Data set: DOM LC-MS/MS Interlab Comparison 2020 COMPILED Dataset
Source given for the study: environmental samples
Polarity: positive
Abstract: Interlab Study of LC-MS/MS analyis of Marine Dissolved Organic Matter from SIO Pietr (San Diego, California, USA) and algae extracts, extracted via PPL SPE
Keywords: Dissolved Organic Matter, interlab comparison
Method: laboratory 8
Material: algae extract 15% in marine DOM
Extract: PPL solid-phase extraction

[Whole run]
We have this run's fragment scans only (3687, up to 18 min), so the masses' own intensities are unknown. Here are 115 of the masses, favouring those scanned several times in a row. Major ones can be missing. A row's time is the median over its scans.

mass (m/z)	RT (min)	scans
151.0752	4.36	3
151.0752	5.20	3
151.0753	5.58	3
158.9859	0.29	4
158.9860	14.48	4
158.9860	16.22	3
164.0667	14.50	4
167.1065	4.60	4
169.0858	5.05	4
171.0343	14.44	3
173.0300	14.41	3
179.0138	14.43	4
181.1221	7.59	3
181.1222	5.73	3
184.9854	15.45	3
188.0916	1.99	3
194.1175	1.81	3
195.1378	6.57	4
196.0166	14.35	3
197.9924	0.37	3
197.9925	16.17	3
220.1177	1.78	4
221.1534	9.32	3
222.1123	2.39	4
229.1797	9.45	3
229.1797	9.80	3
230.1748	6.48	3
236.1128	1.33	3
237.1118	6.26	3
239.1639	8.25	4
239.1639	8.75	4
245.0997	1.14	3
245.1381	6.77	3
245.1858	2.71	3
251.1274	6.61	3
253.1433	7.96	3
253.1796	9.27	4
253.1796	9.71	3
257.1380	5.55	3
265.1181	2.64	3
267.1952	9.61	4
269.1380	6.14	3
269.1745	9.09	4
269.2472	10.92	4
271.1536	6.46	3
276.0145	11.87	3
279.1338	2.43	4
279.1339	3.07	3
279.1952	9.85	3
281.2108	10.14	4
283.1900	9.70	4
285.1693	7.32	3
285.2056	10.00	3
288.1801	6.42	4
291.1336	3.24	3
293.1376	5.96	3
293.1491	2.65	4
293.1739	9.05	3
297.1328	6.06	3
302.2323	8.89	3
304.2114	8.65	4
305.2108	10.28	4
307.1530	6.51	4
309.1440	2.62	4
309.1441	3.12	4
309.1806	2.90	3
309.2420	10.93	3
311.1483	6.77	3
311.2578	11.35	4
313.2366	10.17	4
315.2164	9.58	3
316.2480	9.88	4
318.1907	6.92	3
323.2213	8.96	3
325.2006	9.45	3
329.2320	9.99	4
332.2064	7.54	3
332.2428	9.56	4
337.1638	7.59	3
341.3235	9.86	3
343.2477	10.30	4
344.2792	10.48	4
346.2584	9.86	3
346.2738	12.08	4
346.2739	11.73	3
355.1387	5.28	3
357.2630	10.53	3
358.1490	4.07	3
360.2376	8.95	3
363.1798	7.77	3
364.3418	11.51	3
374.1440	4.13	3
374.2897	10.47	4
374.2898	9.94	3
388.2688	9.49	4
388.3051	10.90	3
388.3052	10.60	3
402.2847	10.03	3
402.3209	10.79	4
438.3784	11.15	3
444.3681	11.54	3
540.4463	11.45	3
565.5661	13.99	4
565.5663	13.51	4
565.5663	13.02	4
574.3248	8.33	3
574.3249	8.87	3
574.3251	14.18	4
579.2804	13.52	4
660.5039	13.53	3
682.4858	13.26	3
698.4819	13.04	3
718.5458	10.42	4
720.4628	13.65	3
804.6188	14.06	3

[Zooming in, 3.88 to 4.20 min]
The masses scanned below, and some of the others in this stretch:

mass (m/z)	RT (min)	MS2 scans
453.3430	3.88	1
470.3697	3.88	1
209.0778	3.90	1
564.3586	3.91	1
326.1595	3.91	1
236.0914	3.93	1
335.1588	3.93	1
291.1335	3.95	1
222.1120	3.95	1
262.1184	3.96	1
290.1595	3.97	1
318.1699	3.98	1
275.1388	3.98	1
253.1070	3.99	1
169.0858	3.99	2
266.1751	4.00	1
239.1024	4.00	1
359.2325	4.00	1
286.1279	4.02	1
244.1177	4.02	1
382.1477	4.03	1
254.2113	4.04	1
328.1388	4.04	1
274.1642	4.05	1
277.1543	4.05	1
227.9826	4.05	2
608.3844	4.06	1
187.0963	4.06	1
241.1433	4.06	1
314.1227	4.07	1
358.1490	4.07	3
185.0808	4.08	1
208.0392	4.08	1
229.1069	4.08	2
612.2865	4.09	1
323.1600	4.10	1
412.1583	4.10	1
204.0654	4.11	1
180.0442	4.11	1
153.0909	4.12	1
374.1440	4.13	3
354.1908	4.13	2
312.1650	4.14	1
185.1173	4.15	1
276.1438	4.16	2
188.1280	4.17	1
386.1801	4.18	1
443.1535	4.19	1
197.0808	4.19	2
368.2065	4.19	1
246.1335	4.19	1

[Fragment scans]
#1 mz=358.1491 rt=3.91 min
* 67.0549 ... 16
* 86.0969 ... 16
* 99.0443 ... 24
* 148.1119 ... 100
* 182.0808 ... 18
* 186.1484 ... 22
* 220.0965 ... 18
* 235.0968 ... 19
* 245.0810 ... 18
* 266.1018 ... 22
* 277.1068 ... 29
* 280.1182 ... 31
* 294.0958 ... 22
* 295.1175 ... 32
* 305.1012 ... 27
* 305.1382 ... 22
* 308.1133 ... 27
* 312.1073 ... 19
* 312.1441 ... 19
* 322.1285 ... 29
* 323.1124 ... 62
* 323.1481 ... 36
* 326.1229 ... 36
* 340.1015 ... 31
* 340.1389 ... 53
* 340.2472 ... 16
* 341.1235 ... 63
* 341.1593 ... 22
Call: The ion is C16H24NO8+. Estimated probability 0.99.
Assigned peaks:
  341.1235 = C16H21O8+ (NH3 lost)
  340.1389 = C16H22NO7+ (H2O lost)
  323.1124 = C16H19O7+ (H2O + NH3 lost)
  322.1285 = C16H20NO6+ (2 H2O lost)
  312.1441 = C15H22NO6+ (CH2O2 lost)
  308.1133 = C15H18NO6+
  295.1175 = C15H19O6+ (CH5NO2 lost)
  280.1182 = C14H18NO5+ (C2H6O3 lost)
  277.1068 = C15H17O5+
  266.1018 = C13H16NO5+ (C3H8O3 lost)
  245.0810 = C14H13O4+
  235.0968 = C13H15O4+ (C3H9NO4 lost)
  220.0965 = C12H14NO3+ (C4H10O5 lost)
  186.1484 = C10H20NO2+ (C6H4O6 lost)
  182.0808 = C9H12NO3+ (C7H12O5 lost)
  148.1119 = C10H14N+
  99.0443 = C5H7O2+
  86.0969 = C5H12N+
  67.0549 = C5H7+

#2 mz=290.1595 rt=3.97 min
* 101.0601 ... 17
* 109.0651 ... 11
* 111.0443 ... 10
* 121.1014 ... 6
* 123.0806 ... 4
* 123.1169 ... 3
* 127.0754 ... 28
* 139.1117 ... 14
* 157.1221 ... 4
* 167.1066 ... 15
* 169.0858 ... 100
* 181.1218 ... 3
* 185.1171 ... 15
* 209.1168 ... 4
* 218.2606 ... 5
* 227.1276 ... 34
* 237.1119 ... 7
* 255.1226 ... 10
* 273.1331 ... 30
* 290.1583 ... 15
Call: The ion is C13H24NO6+. Estimated probability 0.99.
Assigned peaks:
  290.1583 = C13H24NO6+ precursor
  273.1331 = C13H21O6+ (NH3 lost)
  255.1226 = C13H19O5+ (H2O + NH3 lost)
  237.1119 = C13H17O4+ (2 H2O + NH3 lost)
  227.1276 = C12H19O4+ (CH5NO2 lost)
  209.1168 = C12H17O3+
  185.1171 = C10H17O3+ (C3H7NO3 lost)
  169.0858 = C9H13O3+ (C4H11NO3 lost)
  167.1066 = C10H15O2+ (C3H9NO4 lost)
  157.1221 = C9H17O2+ (C4H7NO4 lost)
  139.1117 = C9H15O+ (C4H9NO5 lost)
  127.0754 = C7H11O2+ (C6H13NO4 lost)
  123.0806 = C8H11O+ (C5H13NO5 lost)
  121.1014 = C9H13+ (C4H11NO6 lost)
  111.0443 = C6H7O2+ (C7H17NO4 lost)
  109.0651 = C7H9O+ (C6H15NO5 lost)
  101.0601 = C5H9O2+ (C8H15NO4 lost)

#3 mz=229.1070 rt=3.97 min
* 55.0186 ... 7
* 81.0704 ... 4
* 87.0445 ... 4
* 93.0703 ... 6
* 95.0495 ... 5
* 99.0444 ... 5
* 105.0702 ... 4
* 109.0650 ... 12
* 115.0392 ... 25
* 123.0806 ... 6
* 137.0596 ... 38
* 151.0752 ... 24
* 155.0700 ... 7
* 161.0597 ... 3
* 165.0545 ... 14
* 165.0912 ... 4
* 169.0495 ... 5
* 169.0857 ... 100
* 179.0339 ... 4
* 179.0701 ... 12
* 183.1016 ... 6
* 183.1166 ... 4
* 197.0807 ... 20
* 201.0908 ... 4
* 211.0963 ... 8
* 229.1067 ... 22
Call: Likely formula C11H16O5 ([M+H]+, ion C11H17O5+). Estimated probability 0.95.
Assigned peaks:
  229.1067 = C11H17O5+ precursor
  211.0963 = C11H15O4+ (H2O lost)
  197.0807 = C10H13O4+ (CH4O lost)
  183.1016 = C10H15O3+ (CH2O2 lost)
  179.0701 = C10H11O3+
  169.0857 = C9H13O3+ (C2H4O2 lost)
  169.0495 = C8H9O4+ (C3H8O lost)
  165.0545 = C9H9O3+
  155.0700 = C8H11O3+ (C3H6O2 lost)
  151.0752 = C9H11O2+ (C2H6O3 lost)
  137.0596 = C8H9O2+ (C3H8O3 lost)
  123.0806 = C8H11O+ (C3H6O4 lost)
  115.0392 = C5H7O3+ (C6H10O2 lost)
  109.0650 = C7H9O+ (C4H8O4 lost)
  99.0444 = C5H7O2+ (C6H10O3 lost)
  95.0495 = C6H7O+ (C5H10O4 lost)
  93.0703 = C7H9+ (C4H8O5 lost)
  87.0445 = C4H7O2+ (C7H10O3 lost)
  55.0186 = C3H3O+ (C8H14O4 lost)

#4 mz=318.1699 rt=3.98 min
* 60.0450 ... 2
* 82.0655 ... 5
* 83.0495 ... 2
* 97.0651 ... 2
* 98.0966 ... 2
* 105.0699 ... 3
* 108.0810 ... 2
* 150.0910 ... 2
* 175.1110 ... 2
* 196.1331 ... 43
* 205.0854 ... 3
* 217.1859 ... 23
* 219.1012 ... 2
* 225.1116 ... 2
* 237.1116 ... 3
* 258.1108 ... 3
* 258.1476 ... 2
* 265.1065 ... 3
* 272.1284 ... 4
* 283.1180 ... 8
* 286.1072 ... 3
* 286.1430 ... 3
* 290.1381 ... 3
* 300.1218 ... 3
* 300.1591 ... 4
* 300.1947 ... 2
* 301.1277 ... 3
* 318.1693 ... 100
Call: The ion is C18H24NO4+. Estimated probability 0.99.
Assigned peaks:
  318.1693 = C18H24NO4+ precursor
  300.1591 = C18H22NO3+ (H2O lost)
  272.1284 = C16H18NO3+ (C2H6O lost)
  237.1116 = C13H17O4+ (C5H7N lost)
  225.1116 = C12H17O4+ (C6H7N lost)
  219.1012 = C13H15O3+ (C5H9NO lost)
  205.0854 = C12H13O3+ (C6H11NO lost)
  196.1331 = C11H18NO2+ (C7H6O2 lost)
  150.0910 = C9H12NO+ (C9H12O3 lost)
  108.0810 = C7H10N+
  105.0699 = C8H9+
  98.0966 = C6H12N+
  97.0651 = C6H9O+
  83.0495 = C5H7O+
  82.0655 = C5H8N+
  60.0450 = C2H6NO+

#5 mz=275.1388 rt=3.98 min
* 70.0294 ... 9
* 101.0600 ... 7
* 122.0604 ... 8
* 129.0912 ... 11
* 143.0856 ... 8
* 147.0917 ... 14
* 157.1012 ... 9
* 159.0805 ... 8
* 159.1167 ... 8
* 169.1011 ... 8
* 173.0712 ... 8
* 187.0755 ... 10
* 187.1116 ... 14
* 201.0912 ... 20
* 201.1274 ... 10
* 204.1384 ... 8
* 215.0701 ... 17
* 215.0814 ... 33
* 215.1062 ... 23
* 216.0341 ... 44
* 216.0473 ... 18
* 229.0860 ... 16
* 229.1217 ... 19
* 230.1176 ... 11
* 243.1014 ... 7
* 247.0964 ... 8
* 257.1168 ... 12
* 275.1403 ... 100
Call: Reads as metal adduct ion. Estimated probability 0.61.

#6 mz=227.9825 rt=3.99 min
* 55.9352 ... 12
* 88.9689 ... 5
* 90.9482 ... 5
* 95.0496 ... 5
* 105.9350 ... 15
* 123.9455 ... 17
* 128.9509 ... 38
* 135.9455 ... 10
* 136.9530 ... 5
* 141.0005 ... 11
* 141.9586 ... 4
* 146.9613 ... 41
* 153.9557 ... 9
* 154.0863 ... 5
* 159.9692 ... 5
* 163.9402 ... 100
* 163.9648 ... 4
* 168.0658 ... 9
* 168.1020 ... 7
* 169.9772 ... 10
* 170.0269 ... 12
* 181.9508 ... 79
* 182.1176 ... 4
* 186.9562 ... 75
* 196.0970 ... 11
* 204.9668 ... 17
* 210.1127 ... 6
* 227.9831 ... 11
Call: Reads as inorganic or metal-containing ion. Estimated probability 0.80.

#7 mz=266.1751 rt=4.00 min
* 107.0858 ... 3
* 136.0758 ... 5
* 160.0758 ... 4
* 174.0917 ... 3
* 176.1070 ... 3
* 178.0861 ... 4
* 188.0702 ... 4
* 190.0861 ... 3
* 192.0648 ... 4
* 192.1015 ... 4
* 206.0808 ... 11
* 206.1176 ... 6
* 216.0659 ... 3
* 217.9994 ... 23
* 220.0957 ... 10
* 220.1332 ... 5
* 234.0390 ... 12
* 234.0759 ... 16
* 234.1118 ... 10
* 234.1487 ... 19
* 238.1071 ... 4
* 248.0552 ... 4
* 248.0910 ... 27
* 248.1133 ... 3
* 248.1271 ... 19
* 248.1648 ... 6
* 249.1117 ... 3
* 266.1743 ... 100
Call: Best ion formula, uncertain: C15H24NO3+.

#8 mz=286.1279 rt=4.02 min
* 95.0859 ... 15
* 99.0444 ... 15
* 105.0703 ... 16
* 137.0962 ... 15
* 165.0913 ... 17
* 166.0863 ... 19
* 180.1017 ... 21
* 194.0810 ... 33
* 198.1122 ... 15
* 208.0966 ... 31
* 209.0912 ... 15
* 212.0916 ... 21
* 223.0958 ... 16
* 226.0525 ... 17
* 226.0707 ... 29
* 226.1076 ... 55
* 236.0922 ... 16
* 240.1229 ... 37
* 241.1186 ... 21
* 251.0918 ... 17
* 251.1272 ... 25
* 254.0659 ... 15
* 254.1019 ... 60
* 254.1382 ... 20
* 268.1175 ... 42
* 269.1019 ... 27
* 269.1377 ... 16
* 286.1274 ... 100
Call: The ion is C13H20NO6+. Estimated probability 0.95.
Assigned peaks:
  286.1274 = C13H20NO6+ precursor
  269.1019 = C13H17O6+ (NH3 lost)
  268.1175 = C13H18NO5+ (H2O lost)
  254.1019 = C12H16NO5+ (CH4O lost)
  251.0918 = C13H15O5+ (H2O + NH3 lost)
  240.1229 = C12H18NO4+ (CH2O2 lost)
  236.0922 = C12H14NO4+
  226.1076 = C11H16NO4+ (C2H4O2 lost)
  226.0707 = C10H12NO5+ (C3H8O lost)
  212.0916 = C10H14NO4+ (C3H6O2 lost)
  208.0966 = C11H14NO3+ (C2H6O3 lost)
  198.1122 = C10H16NO3+ (C3H4O3 lost)
  194.0810 = C10H12NO3+ (C3H8O3 lost)
  180.1017 = C10H14NO2+ (C3H6O4 lost)
  166.0863 = C9H12NO2+ (C4H8O4 lost)
  165.0913 = C10H13O2+ (C3H7NO4 lost)
  137.0962 = C9H13O+ (C4H7NO5 lost)
  105.0703 = C8H9+ (C5H11NO6 lost)
  99.0444 = C5H7O2+ (C8H13NO4 lost)
  95.0859 = C7H11+ (C6H9NO6 lost)

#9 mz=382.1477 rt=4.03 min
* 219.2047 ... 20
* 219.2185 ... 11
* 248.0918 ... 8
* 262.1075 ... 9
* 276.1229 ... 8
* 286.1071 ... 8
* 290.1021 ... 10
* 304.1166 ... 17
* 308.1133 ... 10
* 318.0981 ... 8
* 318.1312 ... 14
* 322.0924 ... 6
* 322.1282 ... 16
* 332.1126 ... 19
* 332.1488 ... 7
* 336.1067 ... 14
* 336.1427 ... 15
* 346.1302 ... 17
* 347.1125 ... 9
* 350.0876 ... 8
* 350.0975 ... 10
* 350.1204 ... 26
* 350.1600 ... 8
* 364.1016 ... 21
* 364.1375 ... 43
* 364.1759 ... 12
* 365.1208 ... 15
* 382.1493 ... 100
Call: Losses from the precursor: H2O to 364.1375, CH2O2 to 336.1427, C2H6O to 336.1067, C2H4O2 to 322.1282. No formula scored well. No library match.

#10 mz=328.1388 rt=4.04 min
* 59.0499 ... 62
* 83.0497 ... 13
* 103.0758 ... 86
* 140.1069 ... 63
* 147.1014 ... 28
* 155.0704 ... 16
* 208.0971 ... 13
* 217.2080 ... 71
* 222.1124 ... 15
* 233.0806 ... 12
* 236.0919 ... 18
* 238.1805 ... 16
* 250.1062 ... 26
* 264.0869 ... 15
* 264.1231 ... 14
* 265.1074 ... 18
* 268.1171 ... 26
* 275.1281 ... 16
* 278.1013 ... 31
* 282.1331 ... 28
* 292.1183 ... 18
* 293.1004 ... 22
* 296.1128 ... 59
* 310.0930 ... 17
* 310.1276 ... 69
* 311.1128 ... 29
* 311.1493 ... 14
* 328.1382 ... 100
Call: Likely formula C15H21NO7 ([M+H]+, ion C15H22NO7+). Estimated probability 0.84.
Assigned peaks:
  328.1382 = C15H22NO7+ precursor
  311.1128 = C15H19O7+ (NH3 lost)
  296.1128 = C14H18NO6+ (CH4O lost)
  292.1183 = C15H18NO5+ (2 H2O lost)
  265.1074 = C14H17O5+ (CH5NO2 lost)
  264.1231 = C14H18NO4+ (CH2O2 + H2O lost)
  264.0869 = C13H14NO5+
  236.0919 = C12H14NO4+ (C3H8O3 lost)
  233.0806 = C13H13O4+
  222.1124 = C12H16NO3+ (C3H6O4 lost)
  208.0971 = C11H14NO3+ (C4H8O4 lost)
  155.0704 = C8H11O3+ (C7H11NO4 lost)
  147.1014 = C7H15O3+ (C8H7NO4 lost)
  140.1069 = C8H14NO+ (C7H8O6 lost)
  103.0758 = C5H11O2+
  83.0497 = C5H7O+
  59.0499 = C3H7O+

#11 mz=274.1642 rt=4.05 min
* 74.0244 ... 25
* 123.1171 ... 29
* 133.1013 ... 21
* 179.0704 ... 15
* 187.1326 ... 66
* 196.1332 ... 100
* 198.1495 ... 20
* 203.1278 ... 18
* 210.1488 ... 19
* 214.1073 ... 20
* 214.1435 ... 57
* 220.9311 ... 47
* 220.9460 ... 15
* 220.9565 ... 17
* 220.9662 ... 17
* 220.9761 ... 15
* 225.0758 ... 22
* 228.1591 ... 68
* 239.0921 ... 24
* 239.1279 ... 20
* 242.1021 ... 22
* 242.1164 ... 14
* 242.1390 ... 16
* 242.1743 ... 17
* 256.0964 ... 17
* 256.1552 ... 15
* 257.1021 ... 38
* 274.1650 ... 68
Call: Best ion formula, uncertain: C13H24NO5+. Estimated probability 0.65.
Assigned peaks:
  274.1650 = C13H24NO5+ precursor
  256.1552 = C13H22NO4+ (H2O lost)
  242.1390 = C12H20NO4+ (CH4O lost)
  239.1279 = C13H19O4+ (H2O + NH3 lost)
  228.1591 = C12H22NO3+ (CH2O2 lost)
  214.1435 = C11H20NO3+ (C2H4O2 lost)
  214.1073 = C10H16NO4+ (C3H8O lost)
  210.1488 = C12H20NO2+ (CH2O2 + H2O lost)
  203.1278 = C10H19O4+ (C3H5NO lost)
  198.1495 = C11H20NO2+ (C2H4O3 lost)
  196.1332 = C11H18NO2+ (C2H6O3 lost)
  187.1326 = C10H19O3+ (C3H5NO2 lost)
  179.0704 = C10H11O3+
  133.1013 = C10H13+
  123.1171 = C9H15+ (C4H9NO5 lost)
  74.0244 = C2H4NO2+

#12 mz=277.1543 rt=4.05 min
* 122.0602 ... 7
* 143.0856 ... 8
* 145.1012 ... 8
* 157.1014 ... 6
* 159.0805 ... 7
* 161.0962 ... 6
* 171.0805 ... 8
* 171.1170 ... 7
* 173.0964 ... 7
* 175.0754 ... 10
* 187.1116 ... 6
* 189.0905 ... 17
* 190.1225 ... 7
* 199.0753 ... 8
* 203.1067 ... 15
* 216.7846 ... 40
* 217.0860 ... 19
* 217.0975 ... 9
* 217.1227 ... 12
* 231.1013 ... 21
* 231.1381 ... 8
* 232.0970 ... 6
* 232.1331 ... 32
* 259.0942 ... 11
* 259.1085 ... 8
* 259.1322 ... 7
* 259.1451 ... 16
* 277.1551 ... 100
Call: The ion is C15H21N2O3+. Estimated probability 0.91.
Assigned peaks:
  277.1551 = C15H21N2O3+ precursor
  259.1451 = C15H19N2O2+ (H2O lost)
  232.1331 = C14H18NO2+ (CH3NO lost)
  232.0970 = C13H14NO3+ (C2H7N lost)
  231.1013 = C14H15O3+ (CH6N2 lost)
  217.1227 = C14H17O2+ (CH4N2O lost)
  217.0975 = C12H13N2O2+ (C3H8O lost)
  217.0860 = C13H13O3+ (C2H8N2 lost)
  203.1067 = C13H15O2+ (C2H6N2O lost)
  199.0753 = C13H11O2+
  190.1225 = C12H16NO+ (C3H5NO2 lost)
  189.0905 = C12H13O2+ (C3H8N2O lost)
  187.1116 = C13H15O+ (C2H6N2O2 lost)
  175.0754 = C11H11O2+ (C4H10N2O lost)
  173.0964 = C12H13O+ (C3H8N2O2 lost)
  171.1170 = C13H15+ (C2H6N2O3 lost)
  171.0805 = C12H11O+ (C3H10N2O2 lost)
  161.0962 = C11H13O+ (C4H8N2O2 lost)
  159.0805 = C11H11O+ (C4H10N2O2 lost)
  157.1014 = C12H13+ (C3H8N2O3 lost)
  145.1012 = C11H13+ (C4H8N2O3 lost)
  143.0856 = C11H11+ (C4H10N2O3 lost)
  122.0602 = C7H8NO+ (C8H13NO2 lost)

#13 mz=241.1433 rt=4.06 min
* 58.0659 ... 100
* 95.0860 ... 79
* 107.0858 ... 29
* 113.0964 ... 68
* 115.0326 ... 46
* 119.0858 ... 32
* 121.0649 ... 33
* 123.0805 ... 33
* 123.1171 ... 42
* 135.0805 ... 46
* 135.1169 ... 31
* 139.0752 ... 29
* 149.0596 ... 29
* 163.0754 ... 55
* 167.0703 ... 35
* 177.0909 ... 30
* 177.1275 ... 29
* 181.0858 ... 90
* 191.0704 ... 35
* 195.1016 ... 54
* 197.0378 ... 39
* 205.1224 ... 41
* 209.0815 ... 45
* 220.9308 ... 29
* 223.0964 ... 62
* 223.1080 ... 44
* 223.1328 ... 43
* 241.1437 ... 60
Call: Likely formula C13H20O4 ([M+H]+, ion C13H21O4+). Estimated probability 0.88.
Assigned peaks:
  241.1437 = C13H21O4+ precursor
  223.1328 = C13H19O3+ (H2O lost)
  205.1224 = C13H17O2+ (2 H2O lost)
  195.1016 = C11H15O3+ (C2H6O lost)
  181.0858 = C10H13O3+ (C3H8O lost)
  177.1275 = C12H17O+ (CH2O2 + H2O lost)
  177.0909 = C11H13O2+
  167.0703 = C9H11O3+ (C4H10O lost)
  163.0754 = C10H11O2+
  139.0752 = C8H11O2+ (C5H10O2 lost)
  135.1169 = C10H15+ (C3H6O4 lost)
  135.0805 = C9H11O+ (C4H10O3 lost)
  123.1171 = C9H15+ (C4H6O4 lost)
  123.0805 = C8H11O+ (C5H10O3 lost)
  121.0649 = C8H9O+ (C5H12O3 lost)
  119.0858 = C9H11+ (C4H10O4 lost)
  113.0964 = C7H13O+ (C6H8O3 lost)
  107.0858 = C8H11+ (C5H10O4 lost)
  95.0860 = C7H11+ (C6H10O4 lost)

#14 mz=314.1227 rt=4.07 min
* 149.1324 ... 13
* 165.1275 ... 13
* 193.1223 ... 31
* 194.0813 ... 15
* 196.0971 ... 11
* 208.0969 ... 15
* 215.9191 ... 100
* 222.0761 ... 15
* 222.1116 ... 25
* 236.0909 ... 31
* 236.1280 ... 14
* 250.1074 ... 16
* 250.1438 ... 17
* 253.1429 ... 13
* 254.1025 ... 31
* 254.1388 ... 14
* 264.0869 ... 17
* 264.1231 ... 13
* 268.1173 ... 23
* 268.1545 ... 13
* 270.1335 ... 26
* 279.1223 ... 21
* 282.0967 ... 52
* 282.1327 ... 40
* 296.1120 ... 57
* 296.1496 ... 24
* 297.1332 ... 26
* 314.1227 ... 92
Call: Best ion formula, uncertain: C14H20NO7+. A better scan would help confirm this.

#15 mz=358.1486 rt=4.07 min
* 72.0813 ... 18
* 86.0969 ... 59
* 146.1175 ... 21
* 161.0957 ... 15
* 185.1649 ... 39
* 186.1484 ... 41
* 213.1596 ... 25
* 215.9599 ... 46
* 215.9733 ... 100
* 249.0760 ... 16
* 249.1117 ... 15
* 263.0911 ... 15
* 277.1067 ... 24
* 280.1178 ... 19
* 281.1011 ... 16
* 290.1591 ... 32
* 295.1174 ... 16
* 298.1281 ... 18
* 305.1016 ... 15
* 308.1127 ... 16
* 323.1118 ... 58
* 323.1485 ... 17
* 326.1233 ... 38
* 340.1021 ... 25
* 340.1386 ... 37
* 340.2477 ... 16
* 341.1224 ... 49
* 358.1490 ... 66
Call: Reads as metal adduct ion. Estimated probability 0.54.

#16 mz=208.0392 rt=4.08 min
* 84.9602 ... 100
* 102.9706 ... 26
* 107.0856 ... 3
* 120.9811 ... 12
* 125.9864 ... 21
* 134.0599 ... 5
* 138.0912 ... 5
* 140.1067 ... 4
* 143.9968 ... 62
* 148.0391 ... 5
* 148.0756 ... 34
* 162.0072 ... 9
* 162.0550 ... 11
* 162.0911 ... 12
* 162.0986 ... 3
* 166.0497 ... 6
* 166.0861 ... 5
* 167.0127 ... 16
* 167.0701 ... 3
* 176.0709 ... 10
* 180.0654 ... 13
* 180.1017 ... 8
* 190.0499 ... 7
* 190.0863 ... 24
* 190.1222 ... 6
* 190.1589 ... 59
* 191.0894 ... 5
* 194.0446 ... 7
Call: Probably not a sample metabolite as such: calcium adduct ion, CaC7H10N3O2+. Estimated probability 0.54.

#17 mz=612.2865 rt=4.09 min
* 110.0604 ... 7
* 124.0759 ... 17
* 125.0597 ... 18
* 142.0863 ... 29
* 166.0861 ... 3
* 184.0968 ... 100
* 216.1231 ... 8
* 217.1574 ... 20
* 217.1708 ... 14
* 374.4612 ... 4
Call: Likely formula C26H45NO15 ([M+H]+, ion C26H46NO15+). A better scan would help confirm this. Estimated probability 0.72.
Assigned peaks:
  216.1231 = C10H18NO4+
  184.0968 = C9H14NO3+
  142.0863 = C7H12NO2+
  125.0597 = C7H9O2+
  124.0759 = C7H10NO+
  110.0604 = C6H8NO+

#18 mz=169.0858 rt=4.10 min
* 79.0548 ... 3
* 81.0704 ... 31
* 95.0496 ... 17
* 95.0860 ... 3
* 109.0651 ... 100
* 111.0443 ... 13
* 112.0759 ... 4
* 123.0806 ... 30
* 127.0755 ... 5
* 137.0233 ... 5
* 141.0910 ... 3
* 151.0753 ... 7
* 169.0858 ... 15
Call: Likely formula C9H12O3 ([M+H]+, ion C9H13O3+). Estimated probability 0.94.
Structure candidates for C9H12O3 [M+H]+, most likely first:
  3-methyl-2-(3-oxobutyl)-2H-furan-5-one, CC(=O)CCC1OC(=O)C=C1C (0.40)
  3,5-dimethyl-5-(2-oxopropyl)furan-2-one, CC(=O)CC1(C)C=C(C)C(=O)O1 (0.10)
  CC(=O)CCC1=C(C)COC1=O (in silico) (0.05)
  something else (0.45)
Assigned peaks:
  169.0858 = C9H13O3+ precursor
  151.0753 = C9H11O2+ (H2O lost)
  127.0755 = C7H11O2+ (C2H2O lost)
  123.0806 = C8H11O+ (CH2O2 lost)
  111.0443 = C6H7O2+ (C3H6O lost)
  109.0651 = C7H9O+ (C2H4O2 lost)
  95.0496 = C6H7O+ (C3H6O2 lost)
  81.0704 = C6H9+ (C3H4O3 lost)

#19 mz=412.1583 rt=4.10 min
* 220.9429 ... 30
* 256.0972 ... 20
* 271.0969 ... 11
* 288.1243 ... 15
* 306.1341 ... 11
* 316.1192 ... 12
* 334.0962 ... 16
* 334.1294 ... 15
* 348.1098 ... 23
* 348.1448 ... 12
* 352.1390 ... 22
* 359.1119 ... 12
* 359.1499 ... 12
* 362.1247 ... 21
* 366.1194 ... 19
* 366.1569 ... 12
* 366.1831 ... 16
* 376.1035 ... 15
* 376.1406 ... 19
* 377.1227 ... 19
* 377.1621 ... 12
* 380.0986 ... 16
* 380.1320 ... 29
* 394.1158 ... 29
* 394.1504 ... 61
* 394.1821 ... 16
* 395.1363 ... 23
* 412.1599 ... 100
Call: The ion is C19H26NO9+.

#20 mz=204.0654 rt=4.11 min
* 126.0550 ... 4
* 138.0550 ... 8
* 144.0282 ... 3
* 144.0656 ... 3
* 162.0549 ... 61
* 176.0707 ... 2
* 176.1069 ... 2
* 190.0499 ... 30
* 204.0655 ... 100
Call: Likely formula C11H9NO3 ([M+H]+, ion C11H10NO3+). Estimated probability 0.89.
Assigned peaks:
  204.0655 = C11H10NO3+ precursor
  190.0499 = C10H8NO3+ (CH2 lost)
  162.0549 = C9H8NO2+ (C2H2O lost)
  138.0550 = C7H8NO2+ (C4H2O lost)

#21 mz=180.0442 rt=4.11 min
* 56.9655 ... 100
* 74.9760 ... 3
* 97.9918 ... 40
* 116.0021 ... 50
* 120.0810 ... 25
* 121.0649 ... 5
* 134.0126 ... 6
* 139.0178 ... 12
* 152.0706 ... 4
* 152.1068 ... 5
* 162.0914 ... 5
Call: Probably not a sample metabolite as such: calcium adduct ion, CaC6H10N3O+. Estimated probability 0.77.

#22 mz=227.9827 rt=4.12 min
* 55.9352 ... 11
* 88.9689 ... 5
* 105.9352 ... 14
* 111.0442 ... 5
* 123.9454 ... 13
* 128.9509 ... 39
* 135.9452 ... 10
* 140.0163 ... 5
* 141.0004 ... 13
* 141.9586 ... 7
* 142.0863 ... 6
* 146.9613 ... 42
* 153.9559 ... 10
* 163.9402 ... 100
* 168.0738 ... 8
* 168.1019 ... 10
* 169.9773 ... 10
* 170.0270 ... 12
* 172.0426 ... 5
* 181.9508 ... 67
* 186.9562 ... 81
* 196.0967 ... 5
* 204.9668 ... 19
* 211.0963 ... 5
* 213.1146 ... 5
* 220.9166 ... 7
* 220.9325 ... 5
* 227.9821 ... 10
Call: Reads as inorganic or metal-containing ion. Estimated probability 0.80.

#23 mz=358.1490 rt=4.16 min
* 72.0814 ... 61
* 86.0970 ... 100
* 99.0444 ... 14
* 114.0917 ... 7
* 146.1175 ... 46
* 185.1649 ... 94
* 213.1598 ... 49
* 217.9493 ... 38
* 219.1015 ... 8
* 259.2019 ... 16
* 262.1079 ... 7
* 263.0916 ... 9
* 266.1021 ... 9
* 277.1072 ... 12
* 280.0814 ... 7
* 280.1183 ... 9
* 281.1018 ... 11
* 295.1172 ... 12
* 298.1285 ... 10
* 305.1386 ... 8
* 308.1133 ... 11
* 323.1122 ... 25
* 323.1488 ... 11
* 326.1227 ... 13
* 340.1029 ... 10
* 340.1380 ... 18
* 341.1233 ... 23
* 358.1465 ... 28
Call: The ion is C16H24NO8+. A better scan would help confirm this. Estimated probability 0.97.
Assigned peaks:
  358.1465 = C16H24NO8+ precursor
  341.1233 = C16H21O8+ (NH3 lost)
  323.1122 = C16H19O7+ (H2O + NH3 lost)
  308.1133 = C15H18NO6+
  298.1285 = C14H20NO6+ (C2H4O2 lost)
  295.1172 = C15H19O6+ (CH5NO2 lost)
  281.1018 = C14H17O6+ (C2H7NO2 lost)
  280.1183 = C14H18NO5+ (C2H6O3 lost)
  280.0814 = C13H14NO6+
  277.1072 = C15H17O5+
  266.1021 = C13H16NO5+ (C3H8O3 lost)
  263.0916 = C14H15O5+
  262.1079 = C14H16NO4+
  219.1015 = C13H15O3+ (C3H9NO5 lost)
  99.0444 = C5H7O2+

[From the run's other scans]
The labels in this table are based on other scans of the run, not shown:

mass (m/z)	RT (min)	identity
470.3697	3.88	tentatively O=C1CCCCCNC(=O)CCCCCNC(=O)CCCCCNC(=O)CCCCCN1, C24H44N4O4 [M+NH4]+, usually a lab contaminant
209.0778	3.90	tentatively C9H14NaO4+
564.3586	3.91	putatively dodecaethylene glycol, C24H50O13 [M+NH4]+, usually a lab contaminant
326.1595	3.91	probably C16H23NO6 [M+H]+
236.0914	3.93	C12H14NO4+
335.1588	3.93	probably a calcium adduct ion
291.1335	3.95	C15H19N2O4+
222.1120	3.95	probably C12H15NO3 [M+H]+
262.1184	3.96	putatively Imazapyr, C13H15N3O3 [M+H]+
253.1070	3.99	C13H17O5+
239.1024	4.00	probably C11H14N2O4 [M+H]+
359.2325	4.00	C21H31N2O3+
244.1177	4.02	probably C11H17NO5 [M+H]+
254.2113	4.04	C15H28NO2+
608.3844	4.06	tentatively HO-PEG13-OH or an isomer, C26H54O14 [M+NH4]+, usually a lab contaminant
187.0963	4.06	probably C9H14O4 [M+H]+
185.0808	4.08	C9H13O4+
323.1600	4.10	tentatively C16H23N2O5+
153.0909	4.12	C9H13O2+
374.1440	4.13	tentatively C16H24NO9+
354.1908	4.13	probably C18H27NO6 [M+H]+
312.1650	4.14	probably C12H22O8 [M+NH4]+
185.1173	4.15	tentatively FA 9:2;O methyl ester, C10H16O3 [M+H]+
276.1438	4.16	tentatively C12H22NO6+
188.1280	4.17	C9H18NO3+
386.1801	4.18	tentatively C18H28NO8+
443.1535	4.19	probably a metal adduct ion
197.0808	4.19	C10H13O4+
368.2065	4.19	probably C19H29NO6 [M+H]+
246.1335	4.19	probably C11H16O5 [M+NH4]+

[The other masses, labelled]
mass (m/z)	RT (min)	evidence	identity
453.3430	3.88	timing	probably [M+H]+ of the molecule that gives 470.3697 (tentatively O=C1CCCCCNC(=O)CCCCCNC(=O)CCCCCNC(=O)CCCCCN1), usually a lab contaminant
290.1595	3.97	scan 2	C13H24NO6+
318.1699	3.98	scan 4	C18H24NO4+
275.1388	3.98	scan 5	probably a metal adduct ion
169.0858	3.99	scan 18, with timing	probably [M+H-H2O]+ of the molecule that gives 187.0963 (C9H14O4)
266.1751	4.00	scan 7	tentatively C15H24NO3+
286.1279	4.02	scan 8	C13H20NO6+
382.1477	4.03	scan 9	not assigned
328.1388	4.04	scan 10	probably C15H21NO7 [M+H]+
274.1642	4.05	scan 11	tentatively C13H24NO5+
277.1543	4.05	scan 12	C15H21N2O3+
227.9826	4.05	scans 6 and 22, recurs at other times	probably an inorganic or metal-containing ion (perhaps background, or a peak's tail)
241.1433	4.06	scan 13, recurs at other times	probably C13H20O4 [M+H]+ (perhaps background, or a peak's tail)
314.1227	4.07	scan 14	tentatively C14H20NO7+
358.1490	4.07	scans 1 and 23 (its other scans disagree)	C16H24NO8+
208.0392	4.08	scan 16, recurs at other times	probably a calcium adduct ion (perhaps background, or a peak's tail)
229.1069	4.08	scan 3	probably C11H16O5 [M+H]+
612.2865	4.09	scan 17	probably C26H45NO15 [M+H]+
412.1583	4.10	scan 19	probably C19H26NO9+
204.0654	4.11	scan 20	probably C11H9NO3 [M+H]+
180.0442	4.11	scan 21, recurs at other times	probably a calcium adduct ion (perhaps background, or a peak's tail)

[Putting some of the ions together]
- At 3.88 min, 2 masses probably come from one molecule, tentatively O=C1CCCCCNC(=O)CCCCCNC(=O)CCCCCNC(=O)CCCCCN1 (C24H44N4O4), usually a lab contaminant: 470.3697 [M+NH4]+ and 453.3430 [M+H]+.
- At 4.06 min, 2 masses probably come from one molecule, C9H14O4: 187.0963 [M+H]+ and 169.0858 [M+H-H2O]+.